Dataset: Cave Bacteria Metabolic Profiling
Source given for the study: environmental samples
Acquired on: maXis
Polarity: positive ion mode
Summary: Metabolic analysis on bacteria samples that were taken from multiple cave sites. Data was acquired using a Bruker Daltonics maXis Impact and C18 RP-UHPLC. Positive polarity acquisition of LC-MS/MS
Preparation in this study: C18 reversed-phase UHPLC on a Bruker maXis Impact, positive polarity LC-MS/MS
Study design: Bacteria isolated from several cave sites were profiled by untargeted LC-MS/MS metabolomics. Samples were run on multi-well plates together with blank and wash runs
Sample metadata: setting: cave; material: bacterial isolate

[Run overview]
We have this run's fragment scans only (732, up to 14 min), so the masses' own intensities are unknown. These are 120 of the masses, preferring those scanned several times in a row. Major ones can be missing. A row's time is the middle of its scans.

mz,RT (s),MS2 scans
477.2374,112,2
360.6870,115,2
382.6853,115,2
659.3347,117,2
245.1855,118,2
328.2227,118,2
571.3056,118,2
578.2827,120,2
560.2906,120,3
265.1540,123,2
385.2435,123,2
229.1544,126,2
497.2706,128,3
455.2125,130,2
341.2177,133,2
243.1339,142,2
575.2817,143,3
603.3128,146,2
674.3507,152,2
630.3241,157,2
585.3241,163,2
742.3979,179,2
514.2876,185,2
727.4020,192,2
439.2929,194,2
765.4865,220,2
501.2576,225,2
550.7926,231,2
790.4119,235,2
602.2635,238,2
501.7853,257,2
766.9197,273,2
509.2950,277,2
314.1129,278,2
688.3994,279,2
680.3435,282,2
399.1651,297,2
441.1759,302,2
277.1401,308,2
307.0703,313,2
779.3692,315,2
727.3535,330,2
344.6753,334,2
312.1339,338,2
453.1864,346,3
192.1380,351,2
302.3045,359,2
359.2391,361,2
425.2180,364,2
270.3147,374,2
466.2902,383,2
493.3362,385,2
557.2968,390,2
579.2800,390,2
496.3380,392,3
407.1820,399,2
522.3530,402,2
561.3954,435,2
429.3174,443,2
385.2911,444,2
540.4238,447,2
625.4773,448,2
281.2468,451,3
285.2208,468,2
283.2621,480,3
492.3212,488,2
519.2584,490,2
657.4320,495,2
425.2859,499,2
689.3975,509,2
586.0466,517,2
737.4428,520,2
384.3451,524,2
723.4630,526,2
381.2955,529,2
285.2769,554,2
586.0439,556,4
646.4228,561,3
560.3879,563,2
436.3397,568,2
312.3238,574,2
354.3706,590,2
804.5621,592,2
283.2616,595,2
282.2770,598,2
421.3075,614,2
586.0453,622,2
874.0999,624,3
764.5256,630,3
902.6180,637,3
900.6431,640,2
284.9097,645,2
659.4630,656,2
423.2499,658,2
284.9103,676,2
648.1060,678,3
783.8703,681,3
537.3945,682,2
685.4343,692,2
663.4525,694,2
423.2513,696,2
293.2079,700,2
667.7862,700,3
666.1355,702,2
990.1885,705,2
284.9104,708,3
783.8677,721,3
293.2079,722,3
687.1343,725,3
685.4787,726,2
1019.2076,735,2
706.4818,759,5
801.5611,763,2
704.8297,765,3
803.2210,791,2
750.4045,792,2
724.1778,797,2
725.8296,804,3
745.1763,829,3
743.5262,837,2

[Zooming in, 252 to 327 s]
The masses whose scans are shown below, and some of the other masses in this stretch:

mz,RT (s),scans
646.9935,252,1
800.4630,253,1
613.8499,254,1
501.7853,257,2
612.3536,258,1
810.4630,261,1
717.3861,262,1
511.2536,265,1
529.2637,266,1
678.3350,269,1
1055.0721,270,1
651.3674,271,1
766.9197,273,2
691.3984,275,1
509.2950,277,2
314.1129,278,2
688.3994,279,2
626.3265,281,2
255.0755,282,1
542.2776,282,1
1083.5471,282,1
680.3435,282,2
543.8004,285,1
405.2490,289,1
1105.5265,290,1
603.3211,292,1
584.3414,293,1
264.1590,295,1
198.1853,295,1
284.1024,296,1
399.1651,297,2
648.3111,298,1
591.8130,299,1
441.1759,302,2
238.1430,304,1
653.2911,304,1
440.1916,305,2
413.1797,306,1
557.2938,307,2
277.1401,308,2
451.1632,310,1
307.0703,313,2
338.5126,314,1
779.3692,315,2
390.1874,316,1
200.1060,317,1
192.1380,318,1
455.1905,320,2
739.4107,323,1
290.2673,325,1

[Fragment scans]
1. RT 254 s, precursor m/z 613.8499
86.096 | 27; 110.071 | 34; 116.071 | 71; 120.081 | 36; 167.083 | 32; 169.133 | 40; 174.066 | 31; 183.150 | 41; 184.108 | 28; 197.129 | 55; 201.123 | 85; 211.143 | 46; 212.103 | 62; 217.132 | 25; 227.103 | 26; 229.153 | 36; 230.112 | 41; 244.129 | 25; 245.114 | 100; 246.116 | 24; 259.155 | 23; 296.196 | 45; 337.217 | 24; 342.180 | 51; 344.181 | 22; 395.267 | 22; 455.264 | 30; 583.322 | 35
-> Small ions: 116.071 C5H10NO2+, 86.096 C5H12N+. No confident formula. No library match.

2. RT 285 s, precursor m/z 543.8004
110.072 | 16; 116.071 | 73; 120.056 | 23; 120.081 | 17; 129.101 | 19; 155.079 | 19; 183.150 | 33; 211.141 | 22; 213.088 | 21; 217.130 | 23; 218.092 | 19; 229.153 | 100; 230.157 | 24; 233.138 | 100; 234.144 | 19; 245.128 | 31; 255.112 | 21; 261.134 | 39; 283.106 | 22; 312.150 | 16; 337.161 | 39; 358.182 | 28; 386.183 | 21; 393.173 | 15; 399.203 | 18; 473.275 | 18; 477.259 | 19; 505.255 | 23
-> Small ions: 116.071 C5H10NO2+. No confident formula. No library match.

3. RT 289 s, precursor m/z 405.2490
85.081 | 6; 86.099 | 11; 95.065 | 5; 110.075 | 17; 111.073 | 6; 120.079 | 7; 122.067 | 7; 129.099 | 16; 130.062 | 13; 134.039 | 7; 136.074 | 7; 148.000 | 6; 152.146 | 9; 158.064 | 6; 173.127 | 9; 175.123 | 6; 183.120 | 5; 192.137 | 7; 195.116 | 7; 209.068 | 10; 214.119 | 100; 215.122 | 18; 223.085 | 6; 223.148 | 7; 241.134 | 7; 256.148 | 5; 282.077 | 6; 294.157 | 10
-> Tentative composition C24H34N2NaO2+. This ion alone may not settle the call. (p = 0.60).
Peak assignments:
- 241.134 C15H17N2O+
- 214.119 C12H17NNaO+
- 209.068 C11H10N2NaO+
- 175.123 C11H15N2+
- 173.127 C8H17N2O2+
- 130.062 C7H9NNa+
- 120.079 C6H11NNa+

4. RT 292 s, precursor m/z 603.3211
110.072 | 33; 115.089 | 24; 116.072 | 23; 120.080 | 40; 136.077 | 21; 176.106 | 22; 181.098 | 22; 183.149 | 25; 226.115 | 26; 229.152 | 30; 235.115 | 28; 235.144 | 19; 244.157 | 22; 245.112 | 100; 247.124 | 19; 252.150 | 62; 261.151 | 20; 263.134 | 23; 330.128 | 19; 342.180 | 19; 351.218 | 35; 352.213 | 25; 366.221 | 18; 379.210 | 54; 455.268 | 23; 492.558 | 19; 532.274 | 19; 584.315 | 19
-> Small ions: 116.072 C5H10NO2+. No confident formula. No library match.

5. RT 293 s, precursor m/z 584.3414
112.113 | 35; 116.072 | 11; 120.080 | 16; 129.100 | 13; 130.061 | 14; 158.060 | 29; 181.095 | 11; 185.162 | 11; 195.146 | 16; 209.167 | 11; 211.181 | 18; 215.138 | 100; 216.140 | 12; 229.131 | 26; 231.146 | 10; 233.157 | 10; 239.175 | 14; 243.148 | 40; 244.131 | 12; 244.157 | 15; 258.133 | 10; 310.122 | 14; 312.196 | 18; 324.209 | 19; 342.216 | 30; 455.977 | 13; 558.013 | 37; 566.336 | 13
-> Precursor loses H2O to 566.336. Small ions: 116.072 C5H10NO2+, 112.113 C7H14N+. No confident formula. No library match.

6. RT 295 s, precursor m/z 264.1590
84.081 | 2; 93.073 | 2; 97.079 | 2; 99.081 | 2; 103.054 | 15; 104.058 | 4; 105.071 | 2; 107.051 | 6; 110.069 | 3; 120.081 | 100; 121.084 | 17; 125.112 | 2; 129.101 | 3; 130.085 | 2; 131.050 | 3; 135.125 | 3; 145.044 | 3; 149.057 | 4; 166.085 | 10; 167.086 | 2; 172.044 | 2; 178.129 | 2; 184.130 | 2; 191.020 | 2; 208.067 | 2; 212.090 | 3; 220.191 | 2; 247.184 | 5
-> Likely formula C15H21NO3 ([M+H]+, ion C15H22NO3+). This scan alone may not settle the call. (p = 0.92).
Candidates for C15H21NO3 [M+H]+, with the chance of each:
- Phe-C6:0, CCCCCC(=O)NC(Cc1ccccc1)C(=O)O (0.17)
- 2-(4-methylpentanoylamino)-3-phenylpropanoic acid, CC(C)CCC(=O)NC(Cc1ccccc1)C(=O)O (0.15)
- other (0.68)
Peak assignments:
- 166.085 C9H12NO2+ loss of C6H10O
- 120.081 C8H10N+
- 103.054 C8H7+

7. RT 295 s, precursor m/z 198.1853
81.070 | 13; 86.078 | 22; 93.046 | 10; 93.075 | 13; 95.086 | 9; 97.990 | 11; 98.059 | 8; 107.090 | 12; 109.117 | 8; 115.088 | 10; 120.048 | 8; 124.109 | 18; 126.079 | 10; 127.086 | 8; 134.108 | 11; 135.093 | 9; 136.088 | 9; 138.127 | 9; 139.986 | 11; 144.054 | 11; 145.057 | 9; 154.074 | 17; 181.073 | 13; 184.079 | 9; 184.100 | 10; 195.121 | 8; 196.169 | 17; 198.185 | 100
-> Tentative composition C12H24NO+.

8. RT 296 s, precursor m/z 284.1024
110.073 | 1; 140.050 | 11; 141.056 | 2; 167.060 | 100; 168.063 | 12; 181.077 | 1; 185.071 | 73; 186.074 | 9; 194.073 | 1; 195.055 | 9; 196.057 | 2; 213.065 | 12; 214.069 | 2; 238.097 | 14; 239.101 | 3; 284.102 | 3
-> [M+H]+ of C15H13N3O3; best candidate, uncertain: 2-(9H-pyrido[3,4-b]indole-3-carbonylamino)propanoic acid, CC(NC(=O)c1cc2c(cn1)[nH]c1ccccc12)C(=O)O. (p = 0.51). Likely class: Indoles and derivatives.
Candidates for C15H13N3O3 [M+H]+, with the chance of each:
- 2-(9H-pyrido[3,4-b]indole-3-carbonylamino)propanoic acid, CC(NC(=O)c1cc2c(cn1)[nH]c1ccccc12)C(=O)O (0.51)
- CC(NC(=O)c1nccc2c1[nH]c1ccccc12)C(=O)O (in silico) (0.08)
- other (0.41)
Peak assignments:
- 284.102 C15H14N3O3+ (precursor)
- 238.097 C14H12N3O+ loss of CH2O2
- 213.065 C12H9N2O2+ loss of C3H5NO
- 195.055 C12H7N2O+ loss of C3H7NO2
- 185.071 C11H9N2O+ loss of C4H5NO2
- 167.060 C11H7N2+
- 140.050 C10H6N+

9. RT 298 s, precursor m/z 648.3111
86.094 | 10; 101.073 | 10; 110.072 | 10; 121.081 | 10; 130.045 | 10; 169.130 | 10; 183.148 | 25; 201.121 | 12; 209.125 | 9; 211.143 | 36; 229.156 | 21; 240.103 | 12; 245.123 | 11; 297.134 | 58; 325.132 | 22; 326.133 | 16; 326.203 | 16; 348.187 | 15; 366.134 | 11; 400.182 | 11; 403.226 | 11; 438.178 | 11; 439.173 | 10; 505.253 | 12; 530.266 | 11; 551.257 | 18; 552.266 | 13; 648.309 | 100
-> Likely formula C31H43N7O7 ([M+Na]+, ion C31H43N7NaO7+). This ion alone may not settle the call. (p = 0.73).
Peak assignments:
- 648.309 C31H43N7NaO7+ (precursor)
- 169.130 C7H18N2NaO+
- 110.072 C5H8N3+

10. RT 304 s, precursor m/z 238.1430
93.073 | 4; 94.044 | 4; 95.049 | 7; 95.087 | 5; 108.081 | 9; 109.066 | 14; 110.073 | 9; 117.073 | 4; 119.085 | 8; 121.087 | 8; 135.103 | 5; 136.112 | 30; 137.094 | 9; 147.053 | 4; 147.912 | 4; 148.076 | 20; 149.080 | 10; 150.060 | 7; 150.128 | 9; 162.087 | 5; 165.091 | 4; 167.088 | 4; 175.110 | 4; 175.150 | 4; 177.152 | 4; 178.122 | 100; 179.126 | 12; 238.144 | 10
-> Likely formula C13H19NO3 ([M+H]+, ion C13H20NO3+). This scan alone may not settle the call. (p = 0.83).
Peak assignments:
- 238.144 C13H20NO3+ (precursor)
- 178.122 C11H16NO+ loss of C2H4O2
- 175.110 C12H15O+ loss of CH5NO2
- 150.128 C10H16N+ loss of C3H4O3
- 148.076 C9H10NO+ loss of C4H10O2
- 136.112 C9H14N+
- 135.103 C6H15O3+
- 121.087 C5H13O3+
- 119.085 C9H11+
- 109.066 C7H9O+
- 108.081 C7H10N+
- 95.087 C7H11+
- 95.049 C6H7O+

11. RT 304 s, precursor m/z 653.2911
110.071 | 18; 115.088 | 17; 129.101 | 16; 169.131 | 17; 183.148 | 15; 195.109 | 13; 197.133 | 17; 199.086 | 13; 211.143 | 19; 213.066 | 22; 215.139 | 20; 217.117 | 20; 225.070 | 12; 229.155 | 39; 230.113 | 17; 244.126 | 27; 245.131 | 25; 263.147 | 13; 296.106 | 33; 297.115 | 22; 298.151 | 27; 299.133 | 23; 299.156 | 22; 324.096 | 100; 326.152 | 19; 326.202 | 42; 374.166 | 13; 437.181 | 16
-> Small ions: 115.088 C5H11N2O+. No confident formula. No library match.

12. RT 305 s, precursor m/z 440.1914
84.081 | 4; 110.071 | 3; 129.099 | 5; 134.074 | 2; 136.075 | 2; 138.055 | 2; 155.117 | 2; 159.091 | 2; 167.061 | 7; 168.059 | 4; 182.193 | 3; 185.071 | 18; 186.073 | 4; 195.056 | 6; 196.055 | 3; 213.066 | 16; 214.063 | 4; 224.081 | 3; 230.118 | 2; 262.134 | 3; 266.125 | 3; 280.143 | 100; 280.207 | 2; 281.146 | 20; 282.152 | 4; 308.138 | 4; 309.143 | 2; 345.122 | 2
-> Likely formula C22H25N5O5 ([M+H]+, ion C22H26N5O5+). (p = 0.77).
Candidates for C22H25N5O5 [M+H]+, with the chance of each:
- CC(C)CC(NC(=O)c1cc2c(cn1)[nH]c1ccccc12)C(=O)NC(CC(N)=O)C(=O)O (in silico) (0.18)
- other (0.82)
Peak assignments:
- 213.066 C12H9N2O2+
- 195.056 C12H7N2O+
- 185.071 C11H9N2O+
- 167.061 C11H7N2+
- 84.081 C5H10N+

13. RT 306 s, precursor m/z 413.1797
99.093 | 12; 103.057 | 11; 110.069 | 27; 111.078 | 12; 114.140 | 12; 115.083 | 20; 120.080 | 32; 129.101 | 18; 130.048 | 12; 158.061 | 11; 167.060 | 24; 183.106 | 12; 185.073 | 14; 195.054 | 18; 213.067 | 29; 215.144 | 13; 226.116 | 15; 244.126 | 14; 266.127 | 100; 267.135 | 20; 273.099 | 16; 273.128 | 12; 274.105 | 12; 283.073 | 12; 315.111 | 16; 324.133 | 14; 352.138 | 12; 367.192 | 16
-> [M+H]+ of C21H24N4O5; a weak lead is CC(C)C(NC(=O)c1cc2c(cn1)[nH]c1ccccc12)C(=O)NC(C(=O)O)C(C)O or something close to it. This scan alone may not settle the call. (p = 0.68).
Peak assignments:
- 324.133 C18H18N3O3+ loss of C3H7NO2
- 274.105 C15H16NO4+
- 266.127 C16H16N3O+
- 226.116 C10H16N3O3+
- 215.144 C15H19O+
- 213.067 C12H9N2O2+
- 167.060 C11H7N2+
- 158.061 C10H8NO+
- 129.101 C6H13N2O+
- 120.080 C8H10N+
- 99.093 C5H11N2+

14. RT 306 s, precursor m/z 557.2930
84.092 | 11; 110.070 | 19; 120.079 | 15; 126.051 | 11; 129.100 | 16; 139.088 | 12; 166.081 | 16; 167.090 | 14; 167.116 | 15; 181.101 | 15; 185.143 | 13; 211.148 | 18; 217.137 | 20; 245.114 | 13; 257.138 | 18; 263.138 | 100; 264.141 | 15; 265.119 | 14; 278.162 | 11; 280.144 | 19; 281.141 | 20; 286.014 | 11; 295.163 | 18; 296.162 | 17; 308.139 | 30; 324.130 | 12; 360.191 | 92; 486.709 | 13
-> Tentative composition C36H37N4O2+. This ion alone may not settle the call. (p = 0.66).
Peak assignments:
- 308.139 C18H18N3O2+
- 296.162 C19H22NO2+
- 281.141 C16H17N4O+
- 280.144 C17H18N3O+
- 257.138 C14H17N4O+
- 211.148 C16H19+
- 181.101 C14H13+
- 139.088 C7H11N2O+
- 110.070 C5H8N3+

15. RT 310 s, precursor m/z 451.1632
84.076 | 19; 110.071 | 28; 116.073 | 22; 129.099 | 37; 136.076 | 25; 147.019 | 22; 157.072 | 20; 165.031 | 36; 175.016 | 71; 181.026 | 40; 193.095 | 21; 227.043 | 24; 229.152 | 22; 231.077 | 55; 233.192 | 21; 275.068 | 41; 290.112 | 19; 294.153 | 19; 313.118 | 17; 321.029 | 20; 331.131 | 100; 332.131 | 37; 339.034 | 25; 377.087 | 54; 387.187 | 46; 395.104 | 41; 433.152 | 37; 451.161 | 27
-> Precursor loses H2O to 433.152, C4H8 to 395.104. Small ions: 116.073 C5H10NO2+. Tentative formulas, best first: C21H28N2O7P+, score 0.16. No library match.

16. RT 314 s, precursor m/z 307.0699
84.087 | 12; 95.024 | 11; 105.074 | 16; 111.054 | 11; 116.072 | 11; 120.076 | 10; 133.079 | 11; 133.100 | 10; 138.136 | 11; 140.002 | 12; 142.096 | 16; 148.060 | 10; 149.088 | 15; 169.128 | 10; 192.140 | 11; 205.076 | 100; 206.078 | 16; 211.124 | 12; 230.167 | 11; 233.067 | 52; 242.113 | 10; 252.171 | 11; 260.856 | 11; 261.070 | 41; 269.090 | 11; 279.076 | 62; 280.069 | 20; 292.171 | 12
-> Tentative composition C17H11N2O4+. Much of the strong signal is not assigned to this ion.

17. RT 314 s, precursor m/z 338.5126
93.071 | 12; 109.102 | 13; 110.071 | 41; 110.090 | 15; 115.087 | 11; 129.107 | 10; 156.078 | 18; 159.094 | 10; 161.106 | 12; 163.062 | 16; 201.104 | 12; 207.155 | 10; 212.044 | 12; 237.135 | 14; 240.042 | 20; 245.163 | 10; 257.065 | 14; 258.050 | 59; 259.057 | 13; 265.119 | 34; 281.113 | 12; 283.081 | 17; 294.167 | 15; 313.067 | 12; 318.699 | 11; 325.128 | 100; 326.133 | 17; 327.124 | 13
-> Small ions: 115.087 C5H11N2O+, 109.102 C8H13+, 93.071 C7H9+. No confident formula. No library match.

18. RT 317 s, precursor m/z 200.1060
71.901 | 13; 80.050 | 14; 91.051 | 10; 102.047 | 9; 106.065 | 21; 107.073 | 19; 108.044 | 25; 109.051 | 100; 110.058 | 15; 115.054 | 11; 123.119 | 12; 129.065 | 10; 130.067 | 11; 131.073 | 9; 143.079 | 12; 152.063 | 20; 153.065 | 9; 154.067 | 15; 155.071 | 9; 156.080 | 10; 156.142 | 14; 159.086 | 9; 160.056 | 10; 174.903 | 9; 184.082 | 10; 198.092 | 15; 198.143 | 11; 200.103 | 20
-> Likely formula C13H13NO ([M+H]+, ion C13H14NO+). (p = 0.81).
Candidates for C13H13NO [M+H]+, with the chance of each:
- p-(p-Toluidino)phenol, Cc1ccc(Nc2ccc(O)cc2)cc1 (0.21)
- other (0.79)
Peak assignments:
- 156.080 C11H10N+ loss of C2H4O
- 154.067 C11H8N+ loss of C2H6O
- 130.067 C9H8N+ loss of C4H6O
- 115.054 C9H7+ loss of C4H7NO
- 110.058 C6H8NO+ loss of C7H6
- 108.044 C6H6NO+ loss of C7H8
- 106.065 C7H8N+ loss of C6H6O
- 80.050 C5H6N+

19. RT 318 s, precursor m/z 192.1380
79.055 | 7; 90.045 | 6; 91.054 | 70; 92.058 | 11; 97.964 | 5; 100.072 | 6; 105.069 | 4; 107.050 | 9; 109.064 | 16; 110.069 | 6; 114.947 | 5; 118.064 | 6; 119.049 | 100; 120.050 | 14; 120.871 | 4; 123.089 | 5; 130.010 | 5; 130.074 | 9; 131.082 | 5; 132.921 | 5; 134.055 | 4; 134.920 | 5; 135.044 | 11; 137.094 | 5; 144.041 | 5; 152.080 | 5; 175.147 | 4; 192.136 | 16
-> Composition C12H18NO+; not identified further. (p = 0.98). Likely class: Benzene and substituted derivatives. This scan alone may not settle the call.
Peak assignments:
- 192.136 C12H18NO+ (precursor)
- 119.049 C8H7O+ loss of C4H11N
- 118.064 C8H8N+ loss of C4H10O
- 109.064 C7H9O+ loss of C5H9N
- 107.050 C7H7O+ loss of C5H11N
- 105.069 C8H9+ loss of C4H9NO
- 91.054 C7H7+
- 79.055 C6H7+

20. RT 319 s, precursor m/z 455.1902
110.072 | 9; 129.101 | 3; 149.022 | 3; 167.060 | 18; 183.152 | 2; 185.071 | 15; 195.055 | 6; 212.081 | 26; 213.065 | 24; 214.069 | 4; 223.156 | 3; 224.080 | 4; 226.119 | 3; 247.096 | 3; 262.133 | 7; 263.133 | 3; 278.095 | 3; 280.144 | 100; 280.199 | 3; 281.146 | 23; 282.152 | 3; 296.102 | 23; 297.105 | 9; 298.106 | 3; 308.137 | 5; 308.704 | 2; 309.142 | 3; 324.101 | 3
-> Tentative composition C23H27N4O6+. (p = 0.53).
Peak assignments:
- 296.102 C16H14N3O3+
- 280.144 C17H18N3O+
- 262.133 C17H16N3+
- 213.065 C12H9N2O2+
- 212.081 C12H10N3O+
- 195.055 C12H7N2O+
- 185.071 C11H9N2O+
- 167.060 C11H7N2+
- 110.072 C5H8N3+

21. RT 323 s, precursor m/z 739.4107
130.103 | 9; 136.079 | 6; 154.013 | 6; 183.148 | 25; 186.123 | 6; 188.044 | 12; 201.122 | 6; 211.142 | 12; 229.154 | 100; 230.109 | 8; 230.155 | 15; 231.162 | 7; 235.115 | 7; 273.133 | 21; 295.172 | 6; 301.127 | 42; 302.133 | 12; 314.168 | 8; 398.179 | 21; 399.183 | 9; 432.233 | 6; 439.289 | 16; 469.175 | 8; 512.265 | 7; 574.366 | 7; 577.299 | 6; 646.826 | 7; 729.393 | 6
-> Likely formula C37H54N8O8 ([M+H]+, ion C37H55N8O8+). This scan alone may not settle the call. (p = 0.74).
Peak assignments:
- 154.013 C6H4NO4+

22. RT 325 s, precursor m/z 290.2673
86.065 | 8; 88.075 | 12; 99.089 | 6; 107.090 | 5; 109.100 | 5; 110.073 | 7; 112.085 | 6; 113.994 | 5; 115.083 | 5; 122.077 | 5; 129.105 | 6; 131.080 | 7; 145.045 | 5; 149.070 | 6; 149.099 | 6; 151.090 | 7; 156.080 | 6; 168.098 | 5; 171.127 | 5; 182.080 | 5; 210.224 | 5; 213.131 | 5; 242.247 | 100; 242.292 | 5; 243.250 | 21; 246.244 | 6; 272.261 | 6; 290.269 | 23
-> Tentative composition C16H36NO3+. This scan alone may not settle the call. (p = 0.85).
Peak assignments:
- 290.269 C16H36NO3+ (precursor)
- 272.261 C16H34NO2+ loss of H2O
- 246.244 C14H32NO2+ loss of C2H4O
- 242.247 C15H32NO+ loss of CH4O2
- 109.100 C8H13+
- 88.075 C4H10NO+

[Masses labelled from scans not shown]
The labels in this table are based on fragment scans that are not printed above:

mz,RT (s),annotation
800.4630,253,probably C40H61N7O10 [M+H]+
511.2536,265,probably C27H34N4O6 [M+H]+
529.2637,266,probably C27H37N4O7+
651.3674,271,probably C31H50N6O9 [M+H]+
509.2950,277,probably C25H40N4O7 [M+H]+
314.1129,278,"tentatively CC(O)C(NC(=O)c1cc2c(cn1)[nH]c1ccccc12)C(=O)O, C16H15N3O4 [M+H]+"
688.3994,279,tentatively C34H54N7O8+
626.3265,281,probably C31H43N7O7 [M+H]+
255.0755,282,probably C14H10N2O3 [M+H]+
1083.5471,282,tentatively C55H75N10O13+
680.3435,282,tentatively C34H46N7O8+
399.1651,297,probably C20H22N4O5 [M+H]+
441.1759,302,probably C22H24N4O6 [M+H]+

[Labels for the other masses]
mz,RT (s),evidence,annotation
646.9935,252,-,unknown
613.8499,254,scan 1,unknown
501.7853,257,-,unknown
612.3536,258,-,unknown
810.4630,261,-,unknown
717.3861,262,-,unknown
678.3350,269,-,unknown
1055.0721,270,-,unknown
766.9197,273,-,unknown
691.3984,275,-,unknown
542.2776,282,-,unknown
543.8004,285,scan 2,unknown
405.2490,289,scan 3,tentatively C24H34N2NaO2+
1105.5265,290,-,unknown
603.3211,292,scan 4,unknown
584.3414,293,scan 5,unknown
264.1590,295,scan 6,probably C15H21NO3 [M+H]+
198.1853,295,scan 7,tentatively C12H24NO+
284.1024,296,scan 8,"tentatively 2-(9H-pyrido[3,4-b]indole-3-carbonylamino)propanoic acid, C15H13N3O3 [M+H]+"
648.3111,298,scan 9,probably C31H43N7O7 [M+Na]+
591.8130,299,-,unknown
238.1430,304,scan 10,probably C13H19NO3 [M+H]+
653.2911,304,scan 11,unknown
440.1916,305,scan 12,probably C22H25N5O5 [M+H]+
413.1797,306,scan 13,"tentatively CC(C)C(NC(=O)c1cc2c(cn1)[nH]c1ccccc12)C(=O)NC(C(=O)O)C(C)O or an isomer, C21H24N4O5 [M+H]+"
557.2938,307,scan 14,tentatively C36H37N4O2+
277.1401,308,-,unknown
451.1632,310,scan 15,unknown
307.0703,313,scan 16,tentatively C17H11N2O4+ (the spectrum may be mixed)
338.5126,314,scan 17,unknown
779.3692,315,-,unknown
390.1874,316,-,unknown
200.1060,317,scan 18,probably C13H13NO [M+H]+
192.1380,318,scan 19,probably C12H18NO+
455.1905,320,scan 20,tentatively C23H27N4O6+
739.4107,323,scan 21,probably C37H54N8O8 [M+H]+
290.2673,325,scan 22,tentatively C16H36NO3+